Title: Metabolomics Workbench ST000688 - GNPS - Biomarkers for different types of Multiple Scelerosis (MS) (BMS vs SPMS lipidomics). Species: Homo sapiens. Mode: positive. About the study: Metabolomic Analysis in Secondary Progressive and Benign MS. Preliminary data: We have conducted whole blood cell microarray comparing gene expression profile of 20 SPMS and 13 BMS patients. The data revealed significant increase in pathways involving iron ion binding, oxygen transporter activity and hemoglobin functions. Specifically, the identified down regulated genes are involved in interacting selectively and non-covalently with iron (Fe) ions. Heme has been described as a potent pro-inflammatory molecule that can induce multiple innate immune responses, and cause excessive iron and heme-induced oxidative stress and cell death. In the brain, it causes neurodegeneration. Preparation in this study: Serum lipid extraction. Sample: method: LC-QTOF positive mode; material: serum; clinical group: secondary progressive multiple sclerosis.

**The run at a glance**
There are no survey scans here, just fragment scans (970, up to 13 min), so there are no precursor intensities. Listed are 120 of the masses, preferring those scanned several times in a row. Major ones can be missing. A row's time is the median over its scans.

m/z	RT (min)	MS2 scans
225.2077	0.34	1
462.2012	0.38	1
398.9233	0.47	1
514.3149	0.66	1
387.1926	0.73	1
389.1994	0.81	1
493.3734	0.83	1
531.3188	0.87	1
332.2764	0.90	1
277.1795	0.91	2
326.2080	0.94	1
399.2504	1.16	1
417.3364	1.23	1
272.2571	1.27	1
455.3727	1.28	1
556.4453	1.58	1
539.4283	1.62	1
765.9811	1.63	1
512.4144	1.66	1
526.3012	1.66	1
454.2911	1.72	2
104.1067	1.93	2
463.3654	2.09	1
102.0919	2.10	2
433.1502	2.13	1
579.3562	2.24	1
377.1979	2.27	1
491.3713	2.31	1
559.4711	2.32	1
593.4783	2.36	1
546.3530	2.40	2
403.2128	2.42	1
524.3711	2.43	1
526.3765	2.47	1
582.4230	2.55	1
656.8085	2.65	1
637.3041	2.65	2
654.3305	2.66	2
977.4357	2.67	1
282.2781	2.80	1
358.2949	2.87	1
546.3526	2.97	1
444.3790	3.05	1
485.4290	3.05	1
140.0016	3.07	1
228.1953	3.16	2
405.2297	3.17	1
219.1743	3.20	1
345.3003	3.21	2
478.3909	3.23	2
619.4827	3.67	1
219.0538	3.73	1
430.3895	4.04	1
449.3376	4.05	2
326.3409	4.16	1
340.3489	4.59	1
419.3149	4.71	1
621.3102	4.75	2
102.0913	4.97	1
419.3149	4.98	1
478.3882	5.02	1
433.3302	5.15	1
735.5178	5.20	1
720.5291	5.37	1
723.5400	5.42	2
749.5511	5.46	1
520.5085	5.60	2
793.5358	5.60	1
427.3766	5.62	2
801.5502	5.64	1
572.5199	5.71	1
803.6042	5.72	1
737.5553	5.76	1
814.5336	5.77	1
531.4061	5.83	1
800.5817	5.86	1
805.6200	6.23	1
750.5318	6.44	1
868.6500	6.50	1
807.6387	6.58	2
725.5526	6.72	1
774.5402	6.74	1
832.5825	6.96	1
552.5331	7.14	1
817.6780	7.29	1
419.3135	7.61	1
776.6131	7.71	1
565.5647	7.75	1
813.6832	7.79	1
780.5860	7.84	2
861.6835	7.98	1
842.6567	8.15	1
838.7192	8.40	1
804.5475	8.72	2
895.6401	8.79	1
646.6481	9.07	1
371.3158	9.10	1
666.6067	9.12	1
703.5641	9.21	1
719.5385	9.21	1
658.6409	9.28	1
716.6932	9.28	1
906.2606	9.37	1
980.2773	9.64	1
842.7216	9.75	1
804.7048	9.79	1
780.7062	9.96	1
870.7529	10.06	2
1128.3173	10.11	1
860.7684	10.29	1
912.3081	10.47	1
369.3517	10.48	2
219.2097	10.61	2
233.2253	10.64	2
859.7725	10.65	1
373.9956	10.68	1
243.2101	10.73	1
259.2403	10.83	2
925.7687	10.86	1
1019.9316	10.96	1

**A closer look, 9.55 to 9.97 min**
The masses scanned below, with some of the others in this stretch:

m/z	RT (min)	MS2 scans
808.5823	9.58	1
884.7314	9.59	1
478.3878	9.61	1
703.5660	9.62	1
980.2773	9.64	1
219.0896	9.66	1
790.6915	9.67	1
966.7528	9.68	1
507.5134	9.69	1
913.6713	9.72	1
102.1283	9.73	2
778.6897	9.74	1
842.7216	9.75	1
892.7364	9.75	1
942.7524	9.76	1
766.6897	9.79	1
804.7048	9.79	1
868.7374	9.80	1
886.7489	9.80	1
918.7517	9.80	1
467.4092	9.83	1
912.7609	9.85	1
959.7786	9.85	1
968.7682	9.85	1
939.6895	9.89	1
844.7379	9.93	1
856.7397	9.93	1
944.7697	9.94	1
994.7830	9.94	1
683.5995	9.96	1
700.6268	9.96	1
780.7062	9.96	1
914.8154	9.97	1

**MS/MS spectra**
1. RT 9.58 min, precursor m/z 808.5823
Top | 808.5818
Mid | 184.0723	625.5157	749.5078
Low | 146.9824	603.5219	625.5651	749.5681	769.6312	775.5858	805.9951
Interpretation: Tentative composition C44H84NNaO8P+. (p = 0.53). Class: Glycerophospholipids.
Fragment ions:
  146.9824: C2H5NaO4P+
  749.5078: C41H75NaO8P+ (loss of C3H9N)
  808.5818: C44H84NNaO8P+ precursor

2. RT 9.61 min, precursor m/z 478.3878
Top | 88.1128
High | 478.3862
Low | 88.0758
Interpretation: Tentative composition C29H52NO4+. (p = 0.88). Class: Steroids and steroid derivatives.
Fragment ions:
  88.0758: C4H10NO+
  88.1128: C5H14N+
  478.3862: C29H52NO4+ precursor

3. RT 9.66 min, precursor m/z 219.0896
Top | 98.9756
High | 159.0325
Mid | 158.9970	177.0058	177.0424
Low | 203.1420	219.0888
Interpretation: Reads as metal adduct ion. (p = 0.71)

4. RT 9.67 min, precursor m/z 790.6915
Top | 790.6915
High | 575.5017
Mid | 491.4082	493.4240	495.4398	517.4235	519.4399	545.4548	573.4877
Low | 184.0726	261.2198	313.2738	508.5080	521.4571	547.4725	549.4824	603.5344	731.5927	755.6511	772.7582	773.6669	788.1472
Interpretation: triacylglycerol; TG 46:3; C49H88O6; [M+NH4]+.
Fragment ions:
  261.2198: C18H29O+
  313.2738: C19H37O3+
  491.4082: C31H55O4+
  493.4240: C31H57O4+
  495.4398: C31H59O4+
  508.5080: C33H66NO2+
  517.4235: C33H57O4+
  519.4399: C33H59O4+
  521.4571: C33H61O4+
  545.4548: C35H61O4+
  547.4725: C35H63O4+
  573.4877: C37H65O4+
  575.5017: C37H67O4+
  603.5344: C39H71O4+
  755.6511: C49H87O5+ (loss of H2O + NH3)
  773.6669: C49H89O6+ (loss of NH3)
  790.6915: C49H92NO6+ precursor

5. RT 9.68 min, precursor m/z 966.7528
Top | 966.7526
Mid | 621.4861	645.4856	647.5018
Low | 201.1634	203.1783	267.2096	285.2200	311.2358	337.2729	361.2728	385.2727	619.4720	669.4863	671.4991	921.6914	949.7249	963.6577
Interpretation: [M+NH4]+ of TG 60:13, C63H96O6 (rule-based lipid annotation).
Fragment ions:
  201.1634: C15H21+
  203.1783: C15H23+
  267.2096: C20H27+
  285.2200: C20H29O+
  311.2358: C22H31O+
  337.2729: C21H37O3+
  361.2728: C23H37O3+
  385.2727: C25H37O3+
  619.4720: C41H63O4+
  621.4861: C41H65O4+
  645.4856: C43H65O4+
  647.5018: C43H67O4+
  669.4863: C45H65O4+
  671.4991: C45H67O4+
  921.6914: C61H93O6+ (loss of C2H7N)
  949.7249: C63H97O6+ (loss of NH3)
  966.7526: C63H100NO6+ precursor

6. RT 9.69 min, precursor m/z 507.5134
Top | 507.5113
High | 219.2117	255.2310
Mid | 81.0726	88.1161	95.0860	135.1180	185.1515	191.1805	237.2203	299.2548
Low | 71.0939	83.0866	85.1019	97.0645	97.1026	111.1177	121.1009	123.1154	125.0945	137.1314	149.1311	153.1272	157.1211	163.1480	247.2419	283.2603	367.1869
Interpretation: Candidate ion formulas, none certain: C34H67O2+ 0.65. If C34H67O2+: assigned product ions: 255.2310 C16H31O2+, 247.2419 C18H31+, 237.2203 C16H29O+, 219.2117 C16H27+, 191.1805 C14H23+, 163.1480 C12H19+, 157.1211 C9H17O2+, 153.1272 C10H17O+, 137.1314 C10H17+, 121.1009 C9H13+, 111.1177 C8H15+, 97.0645 C6H9O+, 95.0860 C7H11+, 85.1019 C6H13+, 83.0866 C6H11+.

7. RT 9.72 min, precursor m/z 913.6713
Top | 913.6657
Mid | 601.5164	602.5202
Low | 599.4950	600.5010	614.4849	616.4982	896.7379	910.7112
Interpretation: Tentative composition C57H94KO6+.
Fragment ions:
  599.4950: C41H68K+
  601.5164: C39H69O4+
  602.5202: C41H71K+•
  913.6657: C57H94KO6+ precursor

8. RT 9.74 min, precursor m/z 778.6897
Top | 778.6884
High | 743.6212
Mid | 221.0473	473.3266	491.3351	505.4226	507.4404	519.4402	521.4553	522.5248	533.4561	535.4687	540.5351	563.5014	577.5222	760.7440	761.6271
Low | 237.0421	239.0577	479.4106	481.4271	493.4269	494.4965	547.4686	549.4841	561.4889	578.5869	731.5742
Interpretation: The ion is C48H92NO6+. (p = 1.00). Class: Glycerolipids.
Fragment ions:
  479.4106: C30H55O4+
  481.4271: C30H57O4+
  493.4269: C31H57O4+
  505.4226: C32H57O4+
  507.4404: C32H59O4+
  519.4402: C33H59O4+
  521.4553: C33H61O4+
  522.5248: C34H68NO2+
  533.4561: C34H61O4+
  535.4687: C34H63O4+
  540.5351: C34H70NO3+
  547.4686: C35H63O4+
  549.4841: C35H65O4+
  561.4889: C36H65O4+
  563.5014: C36H67O4+
  577.5222: C37H69O4+
  578.5869: C38H76NO2+
  778.6884: C48H92NO6+ precursor

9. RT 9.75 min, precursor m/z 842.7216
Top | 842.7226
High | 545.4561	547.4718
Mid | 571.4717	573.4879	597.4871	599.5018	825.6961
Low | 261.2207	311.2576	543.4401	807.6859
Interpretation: triacylglycerol; TG 50:5; C53H92O6; [M+NH4]+.
Fragment ions:
  261.2207: C18H29O+
  311.2576: C19H35O3+
  543.4401: C35H59O4+
  545.4561: C35H61O4+
  547.4718: C35H63O4+
  571.4717: C37H63O4+
  573.4879: C37H65O4+
  597.4871: C39H65O4+
  599.5018: C39H67O4+
  807.6859: C53H91O5+ (loss of H2O + NH3)
  825.6961: C53H93O6+ (loss of NH3)
  842.7226: C53H96NO6+ precursor

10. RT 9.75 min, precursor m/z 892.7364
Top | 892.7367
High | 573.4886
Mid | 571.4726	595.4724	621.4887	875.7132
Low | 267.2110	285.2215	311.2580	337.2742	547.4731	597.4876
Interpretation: [M+NH4]+ of TG 54:8, C57H94O6 (rule-based lipid annotation).
Fragment ions:
  267.2110: C20H27+
  285.2215: C20H29O+
  311.2580: C19H35O3+
  337.2742: C21H37O3+
  547.4731: C35H63O4+
  571.4726: C37H63O4+
  573.4886: C37H65O4+
  595.4724: C39H63O4+
  597.4876: C39H65O4+
  621.4887: C41H65O4+
  875.7132: C57H95O6+ (loss of NH3)
  892.7367: C57H98NO6+ precursor

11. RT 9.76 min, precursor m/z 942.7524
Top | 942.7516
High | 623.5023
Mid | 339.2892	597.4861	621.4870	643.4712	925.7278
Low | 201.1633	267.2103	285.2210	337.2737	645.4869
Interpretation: [M+NH4]+ of TG 58:11, C61H96O6 (rule-based lipid annotation).
Fragment ions:
  201.1633: C15H21+
  267.2103: C20H27+
  285.2210: C20H29O+
  337.2737: C21H37O3+
  339.2892: C21H39O3+
  597.4861: C39H65O4+
  621.4870: C41H65O4+
  623.5023: C41H67O4+
  643.4712: C43H63O4+
  645.4869: C43H65O4+
  925.7278: C61H97O6+ (loss of NH3)
  942.7516: C61H100NO6+ precursor

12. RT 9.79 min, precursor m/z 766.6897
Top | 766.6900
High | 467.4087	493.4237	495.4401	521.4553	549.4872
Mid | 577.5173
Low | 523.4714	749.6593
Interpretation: [M+NH4]+ of TG 44:1, C47H88O6 (rule-based lipid annotation).
Fragment ions:
  467.4087: C29H55O4+
  493.4237: C31H57O4+
  495.4401: C31H59O4+
  521.4553: C33H61O4+
  523.4714: C33H63O4+
  549.4872: C35H65O4+
  577.5173: C37H69O4+
  766.6900: C47H92NO6+ precursor

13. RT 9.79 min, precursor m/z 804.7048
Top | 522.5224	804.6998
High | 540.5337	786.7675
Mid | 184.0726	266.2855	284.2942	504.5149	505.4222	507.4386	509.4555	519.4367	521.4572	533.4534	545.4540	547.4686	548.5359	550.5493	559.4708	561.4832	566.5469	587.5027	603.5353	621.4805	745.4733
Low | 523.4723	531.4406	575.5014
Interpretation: The ion is C50H94NO6+. (p = 0.98). Class: Glycerolipids.
Fragment ions:
  266.2855: C18H36N+
  284.2942: C18H38NO+
  504.5149: C34H66NO+
  505.4222: C32H57O4+
  507.4386: C32H59O4+
  509.4555: C32H61O4+
  519.4367: C33H59O4+
  521.4572: C33H61O4+
  522.5224: C34H68NO2+
  523.4723: C33H63O4+
  531.4406: C34H59O4+
  533.4534: C34H61O4+
  540.5337: C34H70NO3+
  545.4540: C35H61O4+
  547.4686: C35H63O4+
  548.5359: C36H70NO2+
  559.4708: C36H63O4+
  566.5469: C36H72NO3+
  575.5014: C37H67O4+
  587.5027: C38H67O4+
  603.5353: C39H71O4+
  804.6998: C50H94NO6+ precursor

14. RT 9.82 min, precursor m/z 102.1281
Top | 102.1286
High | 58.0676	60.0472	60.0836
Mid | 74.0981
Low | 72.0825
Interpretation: Tentative composition C6H16N+. Some main peaks are unassigned, so the spectrum may be mixed.

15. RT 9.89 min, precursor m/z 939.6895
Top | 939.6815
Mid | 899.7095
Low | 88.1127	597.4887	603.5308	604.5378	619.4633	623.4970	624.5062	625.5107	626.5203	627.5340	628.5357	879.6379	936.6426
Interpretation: Tentative composition C59H96KO6+.
Fragment ions:
  603.5308: C39H71O4+
  619.4633: C43H64K+
  625.5107: C43H70K+
  627.5340: C41H71O4+
  899.7095: C59H95O6+ (loss of HK)
  939.6815: C59H96KO6+ precursor

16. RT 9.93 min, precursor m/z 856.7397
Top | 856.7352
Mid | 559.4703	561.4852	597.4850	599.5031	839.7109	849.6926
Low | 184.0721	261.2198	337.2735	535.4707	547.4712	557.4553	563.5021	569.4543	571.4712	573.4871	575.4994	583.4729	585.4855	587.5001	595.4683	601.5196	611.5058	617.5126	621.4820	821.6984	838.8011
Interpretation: Level 3: TG 51:5 | C54H94O6 | [M+NH4]+. Only the total of carbons and double bonds is known.
Fragment ions:
  261.2198: C18H29O+
  337.2735: C21H37O3+
  535.4707: C34H63O4+
  547.4712: C35H63O4+
  557.4553: C36H61O4+
  559.4703: C36H63O4+
  561.4852: C36H65O4+
  563.5021: C36H67O4+
  569.4543: C37H61O4+
  571.4712: C37H63O4+
  573.4871: C37H65O4+
  575.4994: C37H67O4+
  583.4729: C38H63O4+
  585.4855: C38H65O4+
  587.5001: C38H67O4+
  597.4850: C39H65O4+
  599.5031: C39H67O4+
  601.5196: C39H69O4+
  611.5058: C40H67O4+
  617.5126: C39H69O5+
  821.6984: C54H93O5+ (loss of H2O + NH3)
  839.7109: C54H95O6+ (loss of NH3)
  856.7352: C54H98NO6+ precursor

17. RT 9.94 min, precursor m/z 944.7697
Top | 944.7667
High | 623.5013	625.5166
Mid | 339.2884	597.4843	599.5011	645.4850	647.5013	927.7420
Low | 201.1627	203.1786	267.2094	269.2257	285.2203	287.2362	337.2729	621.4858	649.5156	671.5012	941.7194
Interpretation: Level 3: TG 58:10 | C61H98O6 | [M+NH4]+.
Fragment ions:
  201.1627: C15H21+
  203.1786: C15H23+
  267.2094: C20H27+
  269.2257: C20H29+
  285.2203: C20H29O+
  287.2362: C20H31O+
  337.2729: C21H37O3+
  339.2884: C21H39O3+
  597.4843: C39H65O4+
  599.5011: C39H67O4+
  621.4858: C41H65O4+
  623.5013: C41H67O4+
  625.5166: C41H69O4+
  645.4850: C43H65O4+
  647.5013: C43H67O4+
  649.5156: C43H69O4+
  671.5012: C45H67O4+
  927.7420: C61H99O6+ (loss of NH3)
  944.7667: C61H102NO6+ precursor

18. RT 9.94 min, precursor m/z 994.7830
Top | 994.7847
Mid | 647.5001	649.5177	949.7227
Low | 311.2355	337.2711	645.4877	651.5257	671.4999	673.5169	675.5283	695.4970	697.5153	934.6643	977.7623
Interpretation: Lipid: TG 62:13 (C65H100O6, [M+NH4]+).
Fragment ions:
  311.2355: C22H31O+
  337.2711: C21H37O3+
  645.4877: C43H65O4+
  647.5001: C43H67O4+
  649.5177: C43H69O4+
  671.4999: C45H67O4+
  673.5169: C45H69O4+
  697.5153: C47H69O4+
  949.7227: C63H97O6+ (loss of C2H7N)
  977.7623: C65H101O6+ (loss of NH3)
  994.7847: C65H104NO6+ precursor

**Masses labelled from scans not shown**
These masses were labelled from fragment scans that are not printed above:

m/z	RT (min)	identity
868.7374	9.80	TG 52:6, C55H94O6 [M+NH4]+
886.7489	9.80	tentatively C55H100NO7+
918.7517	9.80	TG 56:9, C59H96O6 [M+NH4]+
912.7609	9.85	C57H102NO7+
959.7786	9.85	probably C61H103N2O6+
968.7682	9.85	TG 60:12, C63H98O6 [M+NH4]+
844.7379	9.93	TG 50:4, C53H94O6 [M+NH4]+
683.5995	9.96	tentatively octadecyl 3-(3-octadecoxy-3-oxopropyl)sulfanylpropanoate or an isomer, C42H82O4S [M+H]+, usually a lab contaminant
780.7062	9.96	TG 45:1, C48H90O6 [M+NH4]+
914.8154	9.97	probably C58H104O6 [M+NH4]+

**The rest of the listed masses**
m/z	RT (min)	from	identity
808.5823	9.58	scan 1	tentatively C44H84NNaO8P+
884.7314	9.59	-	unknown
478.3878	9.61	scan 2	tentatively C29H52NO4+
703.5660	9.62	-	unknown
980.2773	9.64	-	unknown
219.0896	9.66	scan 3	probably a metal adduct ion
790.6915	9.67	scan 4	TG 46:3, C49H88O6 [M+NH4]+
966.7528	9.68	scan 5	TG 60:13, C63H96O6 [M+NH4]+
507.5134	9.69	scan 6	unknown
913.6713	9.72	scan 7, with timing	probably [M+K]+ of the molecule that gives 892.7364 (TG 54:8)
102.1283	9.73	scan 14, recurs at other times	tentatively C6H16N+ (the spectrum may be mixed) (perhaps background, or a peak's tail)
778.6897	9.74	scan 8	C48H92NO6+
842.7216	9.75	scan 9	TG 50:5, C53H92O6 [M+NH4]+
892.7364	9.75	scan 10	TG 54:8, C57H94O6 [M+NH4]+
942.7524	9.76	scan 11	TG 58:11, C61H96O6 [M+NH4]+
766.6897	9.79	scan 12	TG 44:1, C47H88O6 [M+NH4]+
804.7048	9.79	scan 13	C50H94NO6+
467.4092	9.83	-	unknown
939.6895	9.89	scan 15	tentatively C59H96KO6+
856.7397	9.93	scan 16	TG 51:5, C54H94O6 [M+NH4]+
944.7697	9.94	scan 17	TG 58:10, C61H98O6 [M+NH4]+
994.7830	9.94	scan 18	TG 62:13, C65H100O6 [M+NH4]+
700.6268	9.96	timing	probably [M+NH4]+ of the molecule that gives 683.5995 (C42H82O4S), usually a lab contaminant

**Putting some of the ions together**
- At 9.75 min, 2 masses probably come from one molecule, TG 54:8 (C57H94O6): 892.7364 [M+NH4]+ and 913.6713 [M+K]+.
- At 9.96 min, 2 masses probably come from one molecule, tentatively octadecyl 3-(3-octadecoxy-3-oxopropyl)sulfanylpropanoate or an isomer (C42H82O4S), usually a lab contaminant: 683.5995 [M+H]+ and 700.6268 [M+NH4]+.